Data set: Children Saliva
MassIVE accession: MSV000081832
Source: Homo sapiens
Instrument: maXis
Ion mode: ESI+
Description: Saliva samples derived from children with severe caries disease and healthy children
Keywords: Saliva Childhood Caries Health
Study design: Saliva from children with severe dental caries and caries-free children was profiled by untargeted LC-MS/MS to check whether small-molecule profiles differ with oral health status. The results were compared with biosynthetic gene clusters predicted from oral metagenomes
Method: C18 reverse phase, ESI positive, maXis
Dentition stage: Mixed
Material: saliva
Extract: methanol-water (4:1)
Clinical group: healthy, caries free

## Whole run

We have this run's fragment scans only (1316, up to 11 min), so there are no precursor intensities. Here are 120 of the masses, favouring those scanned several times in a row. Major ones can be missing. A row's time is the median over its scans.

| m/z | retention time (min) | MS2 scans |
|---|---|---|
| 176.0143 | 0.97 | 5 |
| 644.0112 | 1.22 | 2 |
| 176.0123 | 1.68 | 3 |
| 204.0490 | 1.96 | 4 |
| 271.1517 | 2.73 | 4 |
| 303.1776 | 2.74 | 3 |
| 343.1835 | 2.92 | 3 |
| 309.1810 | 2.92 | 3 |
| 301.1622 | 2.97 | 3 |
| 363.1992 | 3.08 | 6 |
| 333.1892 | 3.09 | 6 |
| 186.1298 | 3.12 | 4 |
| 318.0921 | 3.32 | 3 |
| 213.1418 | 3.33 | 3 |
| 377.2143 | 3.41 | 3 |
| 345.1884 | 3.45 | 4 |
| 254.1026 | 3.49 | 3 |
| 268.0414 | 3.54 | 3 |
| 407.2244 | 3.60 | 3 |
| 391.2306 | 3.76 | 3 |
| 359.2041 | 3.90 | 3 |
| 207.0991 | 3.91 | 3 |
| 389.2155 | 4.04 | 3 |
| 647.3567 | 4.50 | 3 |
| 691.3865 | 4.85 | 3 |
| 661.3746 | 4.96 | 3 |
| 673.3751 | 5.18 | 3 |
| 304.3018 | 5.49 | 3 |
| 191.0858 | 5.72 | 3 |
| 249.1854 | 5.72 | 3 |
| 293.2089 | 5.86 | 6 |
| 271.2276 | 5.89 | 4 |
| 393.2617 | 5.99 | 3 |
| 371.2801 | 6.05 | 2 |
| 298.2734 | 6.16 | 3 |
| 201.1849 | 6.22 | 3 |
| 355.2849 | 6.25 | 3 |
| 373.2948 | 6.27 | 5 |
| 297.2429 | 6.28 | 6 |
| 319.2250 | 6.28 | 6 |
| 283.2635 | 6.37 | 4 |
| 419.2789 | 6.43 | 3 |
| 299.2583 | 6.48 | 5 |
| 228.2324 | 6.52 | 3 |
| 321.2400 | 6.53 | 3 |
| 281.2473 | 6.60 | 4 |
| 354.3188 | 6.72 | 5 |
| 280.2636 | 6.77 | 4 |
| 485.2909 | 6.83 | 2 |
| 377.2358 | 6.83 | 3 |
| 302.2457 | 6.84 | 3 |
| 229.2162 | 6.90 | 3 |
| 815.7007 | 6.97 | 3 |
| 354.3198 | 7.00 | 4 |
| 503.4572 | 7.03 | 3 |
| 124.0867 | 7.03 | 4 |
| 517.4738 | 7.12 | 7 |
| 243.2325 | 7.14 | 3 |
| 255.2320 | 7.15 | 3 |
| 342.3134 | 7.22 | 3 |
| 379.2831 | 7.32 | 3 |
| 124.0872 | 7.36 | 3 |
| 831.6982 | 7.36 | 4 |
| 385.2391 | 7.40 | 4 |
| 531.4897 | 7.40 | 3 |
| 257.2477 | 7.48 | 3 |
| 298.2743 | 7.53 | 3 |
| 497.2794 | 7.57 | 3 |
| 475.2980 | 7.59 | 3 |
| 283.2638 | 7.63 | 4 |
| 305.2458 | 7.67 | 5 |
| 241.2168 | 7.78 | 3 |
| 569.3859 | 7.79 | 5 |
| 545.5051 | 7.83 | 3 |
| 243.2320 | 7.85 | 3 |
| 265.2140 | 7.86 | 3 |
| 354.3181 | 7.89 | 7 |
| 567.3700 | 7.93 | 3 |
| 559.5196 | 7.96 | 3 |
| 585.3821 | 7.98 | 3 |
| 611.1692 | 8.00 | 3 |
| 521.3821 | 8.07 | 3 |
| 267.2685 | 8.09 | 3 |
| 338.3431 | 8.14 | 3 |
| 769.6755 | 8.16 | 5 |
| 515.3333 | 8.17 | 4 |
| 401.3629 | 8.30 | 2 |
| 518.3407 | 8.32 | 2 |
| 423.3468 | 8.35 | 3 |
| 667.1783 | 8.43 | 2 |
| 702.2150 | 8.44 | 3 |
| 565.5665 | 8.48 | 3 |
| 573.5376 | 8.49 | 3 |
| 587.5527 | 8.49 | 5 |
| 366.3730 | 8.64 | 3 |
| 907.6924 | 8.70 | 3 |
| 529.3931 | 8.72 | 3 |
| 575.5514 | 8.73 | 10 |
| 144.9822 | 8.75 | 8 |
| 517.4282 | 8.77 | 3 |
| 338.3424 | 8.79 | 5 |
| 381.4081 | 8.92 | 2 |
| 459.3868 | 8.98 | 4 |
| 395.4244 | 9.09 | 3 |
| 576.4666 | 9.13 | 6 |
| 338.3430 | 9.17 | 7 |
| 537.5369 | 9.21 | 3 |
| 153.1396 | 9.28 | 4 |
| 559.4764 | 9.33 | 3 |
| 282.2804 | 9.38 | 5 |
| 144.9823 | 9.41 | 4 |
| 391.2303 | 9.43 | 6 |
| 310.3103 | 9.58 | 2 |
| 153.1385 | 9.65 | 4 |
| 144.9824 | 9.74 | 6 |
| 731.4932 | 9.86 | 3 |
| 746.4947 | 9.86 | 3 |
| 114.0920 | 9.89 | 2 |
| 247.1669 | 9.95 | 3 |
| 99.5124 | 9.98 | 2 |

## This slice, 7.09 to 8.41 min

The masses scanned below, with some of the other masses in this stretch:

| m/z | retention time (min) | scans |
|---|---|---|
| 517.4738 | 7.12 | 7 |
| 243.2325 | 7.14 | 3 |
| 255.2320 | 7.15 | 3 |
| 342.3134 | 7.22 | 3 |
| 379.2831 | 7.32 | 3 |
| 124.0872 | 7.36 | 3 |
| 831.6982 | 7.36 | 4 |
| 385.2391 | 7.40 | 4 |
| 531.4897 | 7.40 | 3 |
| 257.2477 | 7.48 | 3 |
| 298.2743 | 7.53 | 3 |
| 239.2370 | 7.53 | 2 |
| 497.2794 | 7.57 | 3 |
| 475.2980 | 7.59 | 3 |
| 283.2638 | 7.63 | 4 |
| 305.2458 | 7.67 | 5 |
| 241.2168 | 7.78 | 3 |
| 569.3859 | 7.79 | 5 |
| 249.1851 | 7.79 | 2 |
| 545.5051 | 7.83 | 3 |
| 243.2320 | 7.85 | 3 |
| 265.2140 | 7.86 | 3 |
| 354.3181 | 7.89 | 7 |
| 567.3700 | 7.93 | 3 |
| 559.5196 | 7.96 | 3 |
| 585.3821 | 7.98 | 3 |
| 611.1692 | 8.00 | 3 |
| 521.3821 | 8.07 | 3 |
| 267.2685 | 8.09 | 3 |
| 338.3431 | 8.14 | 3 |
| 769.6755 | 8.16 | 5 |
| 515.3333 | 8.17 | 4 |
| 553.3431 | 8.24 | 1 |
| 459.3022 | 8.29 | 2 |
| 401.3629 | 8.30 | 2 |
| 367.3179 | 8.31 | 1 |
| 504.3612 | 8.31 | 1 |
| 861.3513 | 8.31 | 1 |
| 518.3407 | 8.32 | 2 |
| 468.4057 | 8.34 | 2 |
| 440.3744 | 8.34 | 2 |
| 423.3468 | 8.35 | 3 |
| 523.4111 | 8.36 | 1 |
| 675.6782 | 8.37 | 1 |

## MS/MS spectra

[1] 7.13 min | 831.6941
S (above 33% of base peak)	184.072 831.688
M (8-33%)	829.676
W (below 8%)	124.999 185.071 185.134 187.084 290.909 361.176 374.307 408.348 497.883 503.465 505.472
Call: Best ion formula, uncertain: C47H96N2O7P+. Estimated probability 0.57.
Assigned peaks: 124.999 C2H6O4P+; 185.071 C11H9N2O+; 185.134 C14H17+; 187.084 C4H16N2O4P+; 374.307 C24H40NO2+; 408.348 C25H46NO3+; 831.688 C47H96N2O7P+ (precursor)

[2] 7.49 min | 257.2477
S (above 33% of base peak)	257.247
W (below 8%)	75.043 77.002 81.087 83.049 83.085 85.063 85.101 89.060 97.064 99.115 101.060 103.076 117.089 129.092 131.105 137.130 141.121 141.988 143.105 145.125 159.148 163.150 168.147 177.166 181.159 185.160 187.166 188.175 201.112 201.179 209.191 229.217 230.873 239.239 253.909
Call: Composition C16H33O2+; not identified further. Estimated probability 1.00. Likely class: Fatty Acyls. May be an in-source fragment.
Assigned peaks: 83.049 C5H7O+; 83.085 C6H11+; 85.101 C6H13+; 97.064 C6H9O+; 101.060 C5H9O2+; 103.076 C5H11O2+; 209.191 C14H25O+; 229.217 C14H29O2+ loss of C2H4; 257.247 C16H33O2+ (precursor)

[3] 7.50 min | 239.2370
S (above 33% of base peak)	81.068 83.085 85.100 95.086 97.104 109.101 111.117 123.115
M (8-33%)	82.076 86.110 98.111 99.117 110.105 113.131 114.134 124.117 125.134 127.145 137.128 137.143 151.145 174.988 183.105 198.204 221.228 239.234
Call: Composition C16H31O+; not identified further. May be an in-source fragment. Estimated probability 0.99.
Assigned peaks: 83.085 C6H11+; 85.100 C6H13+; 95.086 C7H11+; 99.117 C7H15+; 109.101 C8H13+; 111.117 C8H15+; 221.228 C16H29+ loss of H2O; 239.234 C16H31O+ (precursor)

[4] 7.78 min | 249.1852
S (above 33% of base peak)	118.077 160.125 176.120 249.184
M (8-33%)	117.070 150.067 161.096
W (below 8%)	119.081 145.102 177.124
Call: Composition C16H25O2+; not identified further. Estimated probability 0.96.
Assigned peaks: 117.070 C9H9+; 118.077 C9H10+•; 145.102 C11H13+; 150.067 C9H10O2+•; 160.125 C12H16+•; 161.096 C11H13O+ loss of C5H12O; 176.120 C12H16O+•; 249.184 C16H25O2+ (precursor)

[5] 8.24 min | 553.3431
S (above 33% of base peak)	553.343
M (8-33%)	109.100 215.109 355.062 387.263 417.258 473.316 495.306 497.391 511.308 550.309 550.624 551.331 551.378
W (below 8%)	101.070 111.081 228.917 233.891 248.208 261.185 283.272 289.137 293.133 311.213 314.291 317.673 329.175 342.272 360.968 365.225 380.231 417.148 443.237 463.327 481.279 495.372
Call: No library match. No confident formula. Small ions: 111.081 C7H11O+, 101.070 C4H9N2O+.

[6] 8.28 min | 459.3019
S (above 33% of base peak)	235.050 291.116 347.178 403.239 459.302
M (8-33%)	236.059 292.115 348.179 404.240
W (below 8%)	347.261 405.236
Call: Best ion formula, uncertain: C30H39N2O2+. May be an in-source fragment.

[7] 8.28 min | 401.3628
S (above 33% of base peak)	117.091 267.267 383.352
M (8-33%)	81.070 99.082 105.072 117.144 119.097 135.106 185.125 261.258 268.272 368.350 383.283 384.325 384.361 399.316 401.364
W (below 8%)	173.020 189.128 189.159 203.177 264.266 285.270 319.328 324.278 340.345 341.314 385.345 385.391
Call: Ion C24H49O4+, likely [M+H]+ of C24H48O4; structure open. Estimated probability 0.77.
Structure candidates for C24H48O4 [M+H]+, most likely first: (2-hydroxy-3-propoxypropyl) octadecanoate, CCCCCCCCCCCCCCCCCC(=O)OCC(O)COCCC: 13%; 1,2-dihydroxyhexyl octadecanoate, CCCCCCCCCCCCCCCCCC(=O)OC(O)C(O)CCCC: 5%; something else: 82%
Assigned peaks: 81.070 C6H9+; 117.091 C6H13O2+; 267.267 C18H35O+; 383.352 C24H47O3+ loss of H2O; 401.364 C24H49O4+ (precursor)

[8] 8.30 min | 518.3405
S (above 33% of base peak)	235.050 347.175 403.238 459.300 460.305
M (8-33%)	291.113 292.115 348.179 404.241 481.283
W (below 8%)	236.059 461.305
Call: Best ion formula, uncertain: C30H49NO4P+. A better scan would help confirm this. Estimated probability 0.73.
Structure candidates for C30H45O4P [M+NH4]+, most likely first: CC(=O)OP(Oc1ccc(C(C)(C)C)cc1C(C)(C)C)Oc1ccc(C(C)(C)C)cc1C(C)(C)C (in silico): 12%; something else: 88%
Assigned peaks: 235.050 C12H12O3P+; 291.113 C16H20O3P+; 347.175 C20H28O3P+; 403.238 C24H36O3P+; 459.300 C28H44O3P+ loss of C2H5NO

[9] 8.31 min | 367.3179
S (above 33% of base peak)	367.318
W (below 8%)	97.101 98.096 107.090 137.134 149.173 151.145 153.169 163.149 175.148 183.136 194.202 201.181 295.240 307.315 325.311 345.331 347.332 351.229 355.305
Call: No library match. No confident formula. Small ions: 163.149 C12H19+, 98.096 C6H12N+, 97.101 C7H13+.

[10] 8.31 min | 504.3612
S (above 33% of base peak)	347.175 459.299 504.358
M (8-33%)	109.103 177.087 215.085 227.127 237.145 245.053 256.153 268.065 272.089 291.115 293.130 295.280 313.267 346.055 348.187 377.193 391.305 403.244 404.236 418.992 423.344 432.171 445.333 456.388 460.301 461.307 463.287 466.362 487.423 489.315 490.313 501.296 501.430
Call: Best ion formula, uncertain: C32H46N3O2+. A better scan would help confirm this. Some main peaks are unassigned, so the spectrum may be mixed.

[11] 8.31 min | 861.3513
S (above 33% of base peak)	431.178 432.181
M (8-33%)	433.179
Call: Ion C52H53N4O4S2+, likely [2M+H]+ of C26H26N2O2S; structure open. This ion alone may not settle the call. Estimated probability 0.72.

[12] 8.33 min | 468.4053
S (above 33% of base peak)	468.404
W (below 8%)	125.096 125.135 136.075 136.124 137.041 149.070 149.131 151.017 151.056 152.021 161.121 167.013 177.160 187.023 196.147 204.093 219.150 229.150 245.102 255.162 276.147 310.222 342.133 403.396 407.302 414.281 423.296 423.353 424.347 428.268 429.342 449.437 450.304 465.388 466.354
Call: Best ion formula, uncertain: C28H54NO4+. A better scan would help confirm this.

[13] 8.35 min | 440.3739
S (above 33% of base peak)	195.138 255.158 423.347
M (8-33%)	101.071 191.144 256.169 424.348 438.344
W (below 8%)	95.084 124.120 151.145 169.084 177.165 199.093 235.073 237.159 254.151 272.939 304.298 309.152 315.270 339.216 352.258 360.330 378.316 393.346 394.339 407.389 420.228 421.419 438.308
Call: Best ion formula, uncertain: C26H50NO4+. A better scan would help confirm this. Estimated probability 0.70.
Assigned peaks: 191.144 C13H19O+; 195.138 C12H19O2+; 255.158 C14H23O4+; 304.298 C21H38N+; 423.347 C26H47O4+ loss of NH3

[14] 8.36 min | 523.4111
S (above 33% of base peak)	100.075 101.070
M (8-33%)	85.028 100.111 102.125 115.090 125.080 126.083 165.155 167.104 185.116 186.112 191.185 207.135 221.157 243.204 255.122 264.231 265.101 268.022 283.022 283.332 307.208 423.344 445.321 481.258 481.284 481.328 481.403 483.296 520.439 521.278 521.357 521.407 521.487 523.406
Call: Best ion formula, uncertain: C30H55N2O5+. This ion alone may not settle the call.

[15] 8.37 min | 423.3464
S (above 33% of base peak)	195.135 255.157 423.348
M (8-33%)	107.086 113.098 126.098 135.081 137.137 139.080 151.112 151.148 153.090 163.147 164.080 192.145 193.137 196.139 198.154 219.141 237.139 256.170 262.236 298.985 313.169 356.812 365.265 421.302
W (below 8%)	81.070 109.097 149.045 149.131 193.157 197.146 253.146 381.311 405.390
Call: Comes out with scan 7, and the two masses fit one molecule, C24H48O4, as [M+H]+ there and [M+Na]+ here. From this scan alone: Best ion formula, uncertain: C26H47O4+. A better scan would help confirm this.

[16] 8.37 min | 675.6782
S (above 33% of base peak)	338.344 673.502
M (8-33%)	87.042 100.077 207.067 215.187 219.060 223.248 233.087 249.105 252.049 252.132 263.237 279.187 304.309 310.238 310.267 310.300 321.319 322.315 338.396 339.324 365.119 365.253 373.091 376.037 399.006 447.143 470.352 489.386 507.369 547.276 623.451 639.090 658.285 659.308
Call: Composition C44H87N2O2+; not identified further. A better scan would help confirm this.

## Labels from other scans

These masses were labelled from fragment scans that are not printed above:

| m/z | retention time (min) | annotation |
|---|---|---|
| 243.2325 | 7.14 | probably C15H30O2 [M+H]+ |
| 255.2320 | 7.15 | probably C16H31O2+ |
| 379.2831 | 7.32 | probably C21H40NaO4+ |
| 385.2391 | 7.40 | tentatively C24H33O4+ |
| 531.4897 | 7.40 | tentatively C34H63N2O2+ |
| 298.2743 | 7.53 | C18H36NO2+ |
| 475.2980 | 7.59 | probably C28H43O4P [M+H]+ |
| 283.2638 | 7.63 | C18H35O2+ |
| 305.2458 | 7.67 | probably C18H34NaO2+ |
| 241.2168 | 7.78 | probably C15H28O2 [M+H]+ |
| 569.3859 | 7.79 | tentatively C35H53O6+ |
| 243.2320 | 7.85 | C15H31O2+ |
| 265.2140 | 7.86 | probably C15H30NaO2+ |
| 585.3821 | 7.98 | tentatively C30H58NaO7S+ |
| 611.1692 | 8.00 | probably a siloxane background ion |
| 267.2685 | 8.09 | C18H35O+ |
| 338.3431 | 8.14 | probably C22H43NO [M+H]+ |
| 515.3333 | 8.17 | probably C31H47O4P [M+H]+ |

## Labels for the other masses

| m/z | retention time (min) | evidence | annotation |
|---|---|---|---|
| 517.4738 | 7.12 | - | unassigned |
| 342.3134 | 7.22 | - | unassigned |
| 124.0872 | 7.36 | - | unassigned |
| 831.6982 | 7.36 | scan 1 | tentatively C47H96N2O7P+ |
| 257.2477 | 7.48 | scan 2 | C16H33O2+ |
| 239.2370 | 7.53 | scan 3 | C16H31O+ |
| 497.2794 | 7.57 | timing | probably [M+Na]+ of the molecule that gives 475.2980 (C28H43O4P) |
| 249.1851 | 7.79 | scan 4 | C16H25O2+ |
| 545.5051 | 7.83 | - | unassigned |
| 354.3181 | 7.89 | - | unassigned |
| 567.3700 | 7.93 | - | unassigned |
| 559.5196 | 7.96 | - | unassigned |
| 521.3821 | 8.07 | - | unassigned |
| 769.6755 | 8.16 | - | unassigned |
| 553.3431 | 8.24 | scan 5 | unassigned |
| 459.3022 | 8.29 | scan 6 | tentatively C30H39N2O2+ |
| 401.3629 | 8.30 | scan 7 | probably C24H48O4 [M+H]+ |
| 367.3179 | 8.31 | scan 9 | unassigned |
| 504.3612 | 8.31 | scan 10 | tentatively C32H46N3O2+ (the spectrum may be mixed) |
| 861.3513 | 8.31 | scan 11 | probably C26H26N2O2S [2M+H]+ |
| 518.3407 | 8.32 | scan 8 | tentatively C30H49NO4P+ |
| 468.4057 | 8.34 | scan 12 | tentatively C28H54NO4+ |
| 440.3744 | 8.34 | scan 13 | tentatively C26H50NO4+ |
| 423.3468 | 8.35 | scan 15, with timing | tentatively C26H47O4+, though it may just be [M+Na]+ of the molecule that gives 401.3629 (C24H48O4) |
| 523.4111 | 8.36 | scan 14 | tentatively C30H55N2O5+ |
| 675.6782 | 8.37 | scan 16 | probably C44H87N2O2+ |

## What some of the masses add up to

- At 7.59 min, 2 masses probably come from one molecule, C28H43O4P: 475.2980 [M+H]+ and 497.2794 [M+Na]+.